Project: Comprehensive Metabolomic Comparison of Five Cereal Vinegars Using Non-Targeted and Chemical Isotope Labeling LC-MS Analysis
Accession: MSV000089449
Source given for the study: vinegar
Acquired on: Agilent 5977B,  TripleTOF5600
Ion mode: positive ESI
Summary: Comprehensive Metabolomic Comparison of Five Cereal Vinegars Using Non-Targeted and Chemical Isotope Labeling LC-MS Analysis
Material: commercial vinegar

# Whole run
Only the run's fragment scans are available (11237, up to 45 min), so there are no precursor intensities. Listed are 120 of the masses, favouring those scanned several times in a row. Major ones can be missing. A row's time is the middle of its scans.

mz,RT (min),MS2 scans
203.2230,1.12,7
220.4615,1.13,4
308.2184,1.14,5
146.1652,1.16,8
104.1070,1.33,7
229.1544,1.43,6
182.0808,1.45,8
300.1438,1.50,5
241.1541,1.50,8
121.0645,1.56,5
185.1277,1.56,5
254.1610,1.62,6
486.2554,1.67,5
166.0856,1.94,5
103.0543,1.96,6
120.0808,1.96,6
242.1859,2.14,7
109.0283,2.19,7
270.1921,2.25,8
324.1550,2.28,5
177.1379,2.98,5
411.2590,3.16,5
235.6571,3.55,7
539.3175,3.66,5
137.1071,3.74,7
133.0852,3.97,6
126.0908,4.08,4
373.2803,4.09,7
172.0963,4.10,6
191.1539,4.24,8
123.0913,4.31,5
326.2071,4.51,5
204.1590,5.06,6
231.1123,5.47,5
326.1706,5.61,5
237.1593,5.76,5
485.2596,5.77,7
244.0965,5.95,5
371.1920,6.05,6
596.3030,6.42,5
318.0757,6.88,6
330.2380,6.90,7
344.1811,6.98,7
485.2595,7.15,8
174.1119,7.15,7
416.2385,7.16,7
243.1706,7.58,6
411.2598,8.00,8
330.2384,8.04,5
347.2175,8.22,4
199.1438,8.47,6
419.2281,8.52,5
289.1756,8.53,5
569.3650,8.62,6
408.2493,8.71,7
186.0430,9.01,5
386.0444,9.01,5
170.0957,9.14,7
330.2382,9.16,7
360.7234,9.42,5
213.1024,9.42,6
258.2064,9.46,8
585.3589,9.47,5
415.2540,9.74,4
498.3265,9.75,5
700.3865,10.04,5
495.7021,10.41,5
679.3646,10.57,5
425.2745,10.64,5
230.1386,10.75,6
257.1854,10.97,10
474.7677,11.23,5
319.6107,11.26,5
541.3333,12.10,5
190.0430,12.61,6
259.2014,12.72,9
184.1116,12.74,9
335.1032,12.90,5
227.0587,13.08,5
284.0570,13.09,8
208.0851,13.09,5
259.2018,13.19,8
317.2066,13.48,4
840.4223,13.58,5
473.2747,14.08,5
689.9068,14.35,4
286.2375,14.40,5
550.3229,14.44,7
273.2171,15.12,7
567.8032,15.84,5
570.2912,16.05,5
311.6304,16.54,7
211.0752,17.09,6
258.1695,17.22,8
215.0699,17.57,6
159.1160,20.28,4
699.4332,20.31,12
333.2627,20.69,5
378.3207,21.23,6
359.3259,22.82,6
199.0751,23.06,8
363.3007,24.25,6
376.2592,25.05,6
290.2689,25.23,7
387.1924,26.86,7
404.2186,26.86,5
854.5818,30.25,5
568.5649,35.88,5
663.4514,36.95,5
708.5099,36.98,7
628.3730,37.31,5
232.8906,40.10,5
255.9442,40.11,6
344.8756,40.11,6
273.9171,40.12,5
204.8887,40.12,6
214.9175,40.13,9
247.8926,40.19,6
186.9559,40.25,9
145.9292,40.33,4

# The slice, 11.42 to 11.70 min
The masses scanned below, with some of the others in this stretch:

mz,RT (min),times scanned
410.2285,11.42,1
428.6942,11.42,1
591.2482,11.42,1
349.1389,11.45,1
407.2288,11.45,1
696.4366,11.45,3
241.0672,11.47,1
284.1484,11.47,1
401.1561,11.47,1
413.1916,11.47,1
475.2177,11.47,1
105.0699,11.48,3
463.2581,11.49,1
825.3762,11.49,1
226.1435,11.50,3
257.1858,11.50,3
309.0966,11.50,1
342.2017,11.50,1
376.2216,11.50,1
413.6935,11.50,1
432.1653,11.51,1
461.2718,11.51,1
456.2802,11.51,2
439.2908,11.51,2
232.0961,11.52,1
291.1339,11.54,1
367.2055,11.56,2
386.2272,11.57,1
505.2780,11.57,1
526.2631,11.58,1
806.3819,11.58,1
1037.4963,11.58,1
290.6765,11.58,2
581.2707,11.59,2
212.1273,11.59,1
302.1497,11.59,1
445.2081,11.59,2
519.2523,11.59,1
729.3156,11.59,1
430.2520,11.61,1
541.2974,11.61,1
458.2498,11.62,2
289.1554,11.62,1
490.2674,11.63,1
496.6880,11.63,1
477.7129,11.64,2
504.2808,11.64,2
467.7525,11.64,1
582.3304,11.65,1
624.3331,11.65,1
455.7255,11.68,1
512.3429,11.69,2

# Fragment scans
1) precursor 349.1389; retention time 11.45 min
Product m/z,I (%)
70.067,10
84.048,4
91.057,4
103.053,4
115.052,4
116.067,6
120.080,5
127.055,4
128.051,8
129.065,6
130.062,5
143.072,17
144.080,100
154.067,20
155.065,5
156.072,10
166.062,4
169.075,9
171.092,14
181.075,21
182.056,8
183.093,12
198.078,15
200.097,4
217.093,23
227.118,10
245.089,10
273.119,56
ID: Low-mass fragments fit 171.092 C11H11N2+, 120.080 C8H10N+.

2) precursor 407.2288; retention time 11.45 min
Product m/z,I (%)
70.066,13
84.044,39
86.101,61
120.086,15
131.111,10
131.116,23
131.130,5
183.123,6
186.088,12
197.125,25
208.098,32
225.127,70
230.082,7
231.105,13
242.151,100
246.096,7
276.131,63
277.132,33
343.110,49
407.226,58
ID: Low-mass fragments fit 131.130 C5H15N4+, 84.044 C4H6NO+. Commonly read as 84.044 (glutamate or glutamine fragment), though other structures fit.

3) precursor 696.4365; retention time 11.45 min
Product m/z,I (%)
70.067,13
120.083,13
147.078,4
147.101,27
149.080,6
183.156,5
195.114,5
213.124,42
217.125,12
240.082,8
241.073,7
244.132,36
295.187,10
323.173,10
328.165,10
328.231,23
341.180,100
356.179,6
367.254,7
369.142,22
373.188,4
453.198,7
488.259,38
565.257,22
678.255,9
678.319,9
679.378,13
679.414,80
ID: Tentative formulas, best first: C35H67KN3O6S+ 0.09. Precursor loses NH3 to 679.414.

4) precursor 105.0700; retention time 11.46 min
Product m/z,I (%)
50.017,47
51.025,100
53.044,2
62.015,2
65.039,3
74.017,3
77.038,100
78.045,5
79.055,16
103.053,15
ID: Ion formula probably C8H9+. This spectrum alone may not be enough to confirm it. Much of the strong signal is not assigned to this ion.

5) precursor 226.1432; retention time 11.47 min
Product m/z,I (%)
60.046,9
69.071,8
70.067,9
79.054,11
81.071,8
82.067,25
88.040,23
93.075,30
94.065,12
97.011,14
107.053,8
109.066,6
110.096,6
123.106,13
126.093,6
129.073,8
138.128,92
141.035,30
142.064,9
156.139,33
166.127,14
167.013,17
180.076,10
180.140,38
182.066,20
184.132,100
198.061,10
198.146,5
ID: Ion formula C12H20NO3+; adduct and structure open. This scan alone may not settle the call.

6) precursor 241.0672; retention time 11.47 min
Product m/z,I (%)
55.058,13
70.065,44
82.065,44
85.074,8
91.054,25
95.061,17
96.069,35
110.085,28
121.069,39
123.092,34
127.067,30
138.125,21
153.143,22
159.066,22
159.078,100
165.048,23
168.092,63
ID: Low-mass fragments fit 91.054 C7H7+, 82.065 C5H8N+. Commonly read as 91.054 (benzyl or tropylium), though other structures fit.

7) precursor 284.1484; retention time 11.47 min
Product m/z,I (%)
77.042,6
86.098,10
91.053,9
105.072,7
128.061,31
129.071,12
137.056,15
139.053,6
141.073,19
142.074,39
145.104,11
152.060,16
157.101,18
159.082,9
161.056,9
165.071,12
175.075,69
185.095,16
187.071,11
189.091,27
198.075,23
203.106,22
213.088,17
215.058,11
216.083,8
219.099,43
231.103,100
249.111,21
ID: Ion formula C14H22NO5+; adduct and structure open.

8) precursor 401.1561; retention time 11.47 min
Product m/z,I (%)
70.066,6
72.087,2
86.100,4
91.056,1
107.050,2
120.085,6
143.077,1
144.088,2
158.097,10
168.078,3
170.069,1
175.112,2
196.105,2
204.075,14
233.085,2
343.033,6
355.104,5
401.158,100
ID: Low-mass fragments fit 158.097 C11H12N+, 107.050 C7H7O+, 70.066 C4H8N+. Commonly read as 70.066 (proline immonium), though other structures fit.

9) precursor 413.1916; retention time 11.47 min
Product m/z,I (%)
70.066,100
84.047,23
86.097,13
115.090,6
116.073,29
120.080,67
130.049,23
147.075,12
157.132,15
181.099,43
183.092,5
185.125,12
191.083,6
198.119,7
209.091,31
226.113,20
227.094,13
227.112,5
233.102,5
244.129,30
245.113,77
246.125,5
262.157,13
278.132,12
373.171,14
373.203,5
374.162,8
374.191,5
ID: Low-mass fragments fit 120.080 C8H10N+, 86.097 C5H12N+, 70.066 C4H8N+. Commonly read as 120.080 (phenylalanine immonium), 70.066 (proline immonium), though other structures fit.

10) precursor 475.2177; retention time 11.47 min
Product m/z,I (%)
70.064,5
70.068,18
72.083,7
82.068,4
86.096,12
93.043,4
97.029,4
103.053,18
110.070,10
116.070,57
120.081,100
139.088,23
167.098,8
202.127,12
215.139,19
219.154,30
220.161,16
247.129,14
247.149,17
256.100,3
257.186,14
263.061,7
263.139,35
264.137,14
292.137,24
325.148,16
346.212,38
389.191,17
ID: Ion formula probably C23H31N4O7+. Confidence 0.57.
Annotated peaks: 70.064 C4H8N+; 86.096 C5H12N+; 97.029 C5H5O2+; 110.070 C5H8N3+; 116.070 C5H10NO2+; 120.081 C8H10N+; 139.088 C7H11N2O+; 215.139 C10H19N2O3+; 247.129 C10H19N2O5+; 247.149 C19H19+; 257.186 C13H25N2O3+; 263.061 C7H11N4O7+; 263.139 C14H19N2O3+; 346.212 C19H28N3O3+

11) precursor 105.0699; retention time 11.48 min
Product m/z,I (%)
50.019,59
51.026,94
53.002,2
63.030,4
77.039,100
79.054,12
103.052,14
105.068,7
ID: Ion formula probably C8H9+. This spectrum alone may not be enough to confirm it. Much of the strong signal is not assigned to this ion.

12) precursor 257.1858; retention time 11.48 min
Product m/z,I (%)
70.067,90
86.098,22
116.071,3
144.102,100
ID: Ion C13H25N2O3+, likely [M+H]+ of C13H24N2O3; structure open. Much of the strong signal is not assigned to this ion.

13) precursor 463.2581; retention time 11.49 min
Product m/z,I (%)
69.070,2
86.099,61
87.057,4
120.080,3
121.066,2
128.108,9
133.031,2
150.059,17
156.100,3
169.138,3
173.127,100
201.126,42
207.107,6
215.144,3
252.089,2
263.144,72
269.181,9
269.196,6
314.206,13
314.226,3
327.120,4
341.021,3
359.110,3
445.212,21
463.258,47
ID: Ion C20H39N4O6S+, likely [M+H]+ of C20H38N4O6S; structure open.

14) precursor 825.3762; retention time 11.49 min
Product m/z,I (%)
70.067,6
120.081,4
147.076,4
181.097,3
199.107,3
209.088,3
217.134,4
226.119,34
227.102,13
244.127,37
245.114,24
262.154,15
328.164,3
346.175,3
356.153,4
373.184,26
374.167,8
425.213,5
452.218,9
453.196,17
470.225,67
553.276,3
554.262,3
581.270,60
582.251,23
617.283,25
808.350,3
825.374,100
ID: Low-mass fragments fit 147.076 C5H11N2O3+, 120.081 C8H10N+.

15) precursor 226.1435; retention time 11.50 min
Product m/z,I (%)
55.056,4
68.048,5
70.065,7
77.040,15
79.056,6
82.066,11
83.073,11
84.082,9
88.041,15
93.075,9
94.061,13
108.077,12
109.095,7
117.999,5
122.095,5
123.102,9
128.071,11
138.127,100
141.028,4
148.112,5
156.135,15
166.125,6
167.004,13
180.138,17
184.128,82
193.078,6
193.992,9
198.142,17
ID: Precursor loses CH2O2 to 180.138. Low-mass fragments fit 84.082 C5H10N+, 82.066 C5H8N+, 70.065 C4H8N+.

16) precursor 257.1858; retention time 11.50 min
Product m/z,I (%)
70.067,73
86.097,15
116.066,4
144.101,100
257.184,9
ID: Ion C13H25N2O3+, likely [M+H]+ of C13H24N2O3; structure open. Confidence 0.99. Class: Carboxylic acids and derivatives.
Chance of each structure for C13H24N2O3 [M+H]+: CCOC(=O)C1CCCN1C(=O)C(N)C(C)CC (0.45); other (0.55)
Annotated peaks: 86.097 C5H12N+; 144.101 C7H14NO2+; 257.184 precursor

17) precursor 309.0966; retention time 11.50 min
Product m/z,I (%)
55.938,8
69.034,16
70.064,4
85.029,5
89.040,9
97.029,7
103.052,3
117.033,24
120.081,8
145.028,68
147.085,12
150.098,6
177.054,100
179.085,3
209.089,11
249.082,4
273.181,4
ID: Low-mass fragments fit 120.081 C8H10N+, 69.034 C4H5O+.

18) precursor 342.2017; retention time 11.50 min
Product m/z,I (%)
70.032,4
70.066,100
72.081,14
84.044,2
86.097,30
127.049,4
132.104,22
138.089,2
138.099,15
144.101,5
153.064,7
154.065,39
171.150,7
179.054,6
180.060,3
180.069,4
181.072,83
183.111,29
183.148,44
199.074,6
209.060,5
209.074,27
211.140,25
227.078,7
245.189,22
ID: Ion formula probably C16H28N3O5+. This spectrum alone may not be enough to confirm it.

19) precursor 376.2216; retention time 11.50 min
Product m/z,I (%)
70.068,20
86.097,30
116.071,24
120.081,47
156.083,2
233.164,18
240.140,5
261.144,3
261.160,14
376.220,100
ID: Tentative formulas, best first: C20H30N3O4+ 0.34. Low-mass fragments fit 120.081 C8H10N+, 116.071 C5H10NO2+, 86.097 C5H12N+. Commonly read as 120.081 (phenylalanine immonium), 86.097 (leucine or isoleucine immonium), though other structures fit.

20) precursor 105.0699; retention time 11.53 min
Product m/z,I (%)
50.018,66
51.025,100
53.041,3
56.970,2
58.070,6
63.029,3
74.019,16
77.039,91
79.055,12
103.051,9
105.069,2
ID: Ion formula probably C8H9+. This spectrum alone may not be enough to confirm it. Much of the strong signal is not assigned to this ion.

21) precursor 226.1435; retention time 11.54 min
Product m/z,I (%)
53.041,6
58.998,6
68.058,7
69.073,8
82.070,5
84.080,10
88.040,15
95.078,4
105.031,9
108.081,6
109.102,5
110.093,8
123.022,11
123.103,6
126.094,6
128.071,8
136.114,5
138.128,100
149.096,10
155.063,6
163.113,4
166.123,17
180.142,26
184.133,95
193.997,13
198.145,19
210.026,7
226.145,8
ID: Ion C12H20NO3+, likely [M+H]+ of C12H19NO3; structure open. Confidence 0.77. Class: Carboxylic acids and derivatives.
Annotated peaks: 84.080 C5H10N+; 88.040 C3H6NO2+; 108.081 C7H10N+; 109.102 C8H13+; 128.071 C6H10NO2+; 138.128 C9H16N+; 149.096 C10H13O+; 163.113 C11H15O+; 166.123 C10H16NO+; 184.133 C10H18NO2+; 226.145 precursor

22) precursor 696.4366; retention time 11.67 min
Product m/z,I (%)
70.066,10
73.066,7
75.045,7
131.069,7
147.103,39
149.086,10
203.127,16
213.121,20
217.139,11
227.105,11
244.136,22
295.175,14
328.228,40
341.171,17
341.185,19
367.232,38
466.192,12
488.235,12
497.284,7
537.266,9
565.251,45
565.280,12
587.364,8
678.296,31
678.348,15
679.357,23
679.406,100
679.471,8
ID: Low-mass fragments fit 147.103 C7H15O3+, 73.066 C4H9O+, 70.066 C4H8N+.

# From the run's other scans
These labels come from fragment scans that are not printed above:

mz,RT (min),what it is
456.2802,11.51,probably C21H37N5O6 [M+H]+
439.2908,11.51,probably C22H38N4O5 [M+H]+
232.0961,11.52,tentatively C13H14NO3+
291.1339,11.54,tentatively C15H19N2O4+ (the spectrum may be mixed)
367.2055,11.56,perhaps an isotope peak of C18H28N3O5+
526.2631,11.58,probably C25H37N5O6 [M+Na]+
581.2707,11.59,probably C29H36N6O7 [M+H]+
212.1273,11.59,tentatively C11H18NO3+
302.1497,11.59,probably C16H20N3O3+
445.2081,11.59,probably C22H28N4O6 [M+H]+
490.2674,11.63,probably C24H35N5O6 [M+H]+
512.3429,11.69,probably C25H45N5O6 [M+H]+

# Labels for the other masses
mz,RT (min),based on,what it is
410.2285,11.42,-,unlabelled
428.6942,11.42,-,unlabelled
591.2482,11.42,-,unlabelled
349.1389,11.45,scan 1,unlabelled
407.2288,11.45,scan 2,unlabelled
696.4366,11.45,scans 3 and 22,unlabelled
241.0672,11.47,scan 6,unlabelled
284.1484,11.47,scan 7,probably C14H22NO5+
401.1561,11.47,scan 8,unlabelled
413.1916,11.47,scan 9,unlabelled
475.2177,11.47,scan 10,tentatively C23H31N4O7+
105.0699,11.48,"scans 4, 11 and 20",tentatively C8H9+ (the spectrum may be mixed)
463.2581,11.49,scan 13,probably C20H38N4O6S [M+H]+
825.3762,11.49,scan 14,unlabelled
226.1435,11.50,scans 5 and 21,probably C12H19NO3 [M+H]+
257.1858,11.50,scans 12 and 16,probably C13H24N2O3 [M+H]+ (the spectrum may be mixed)
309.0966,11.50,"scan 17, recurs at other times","unlabelled (perhaps background, or a peak's tail)"
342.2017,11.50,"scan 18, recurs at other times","tentatively C16H28N3O5+ (perhaps background, or a peak's tail)"
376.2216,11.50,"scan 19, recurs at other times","unlabelled (perhaps background, or a peak's tail)"
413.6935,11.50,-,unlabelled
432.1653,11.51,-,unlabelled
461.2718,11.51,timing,probably [M+Na]+ of the molecule that gives 439.2908 (C22H38N4O5)
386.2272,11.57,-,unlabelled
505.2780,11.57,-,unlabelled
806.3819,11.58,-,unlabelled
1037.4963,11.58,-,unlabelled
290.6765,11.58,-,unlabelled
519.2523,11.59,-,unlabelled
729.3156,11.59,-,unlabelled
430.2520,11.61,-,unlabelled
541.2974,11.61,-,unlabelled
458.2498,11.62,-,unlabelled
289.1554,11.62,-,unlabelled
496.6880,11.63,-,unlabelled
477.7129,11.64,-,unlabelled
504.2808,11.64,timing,probably [M+H]+ of the molecule that gives 526.2631 (C25H37N5O6)
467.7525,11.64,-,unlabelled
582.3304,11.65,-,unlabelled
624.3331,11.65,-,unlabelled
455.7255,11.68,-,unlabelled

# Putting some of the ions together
- At 11.51 min, 2 masses probably come from one molecule, C22H38N4O5: 439.2908 [M+H]+ and 461.2718 [M+Na]+.
- At 11.58 min, 2 masses probably come from one molecule, C25H37N5O6: 526.2631 [M+Na]+ and 504.2808 [M+H]+.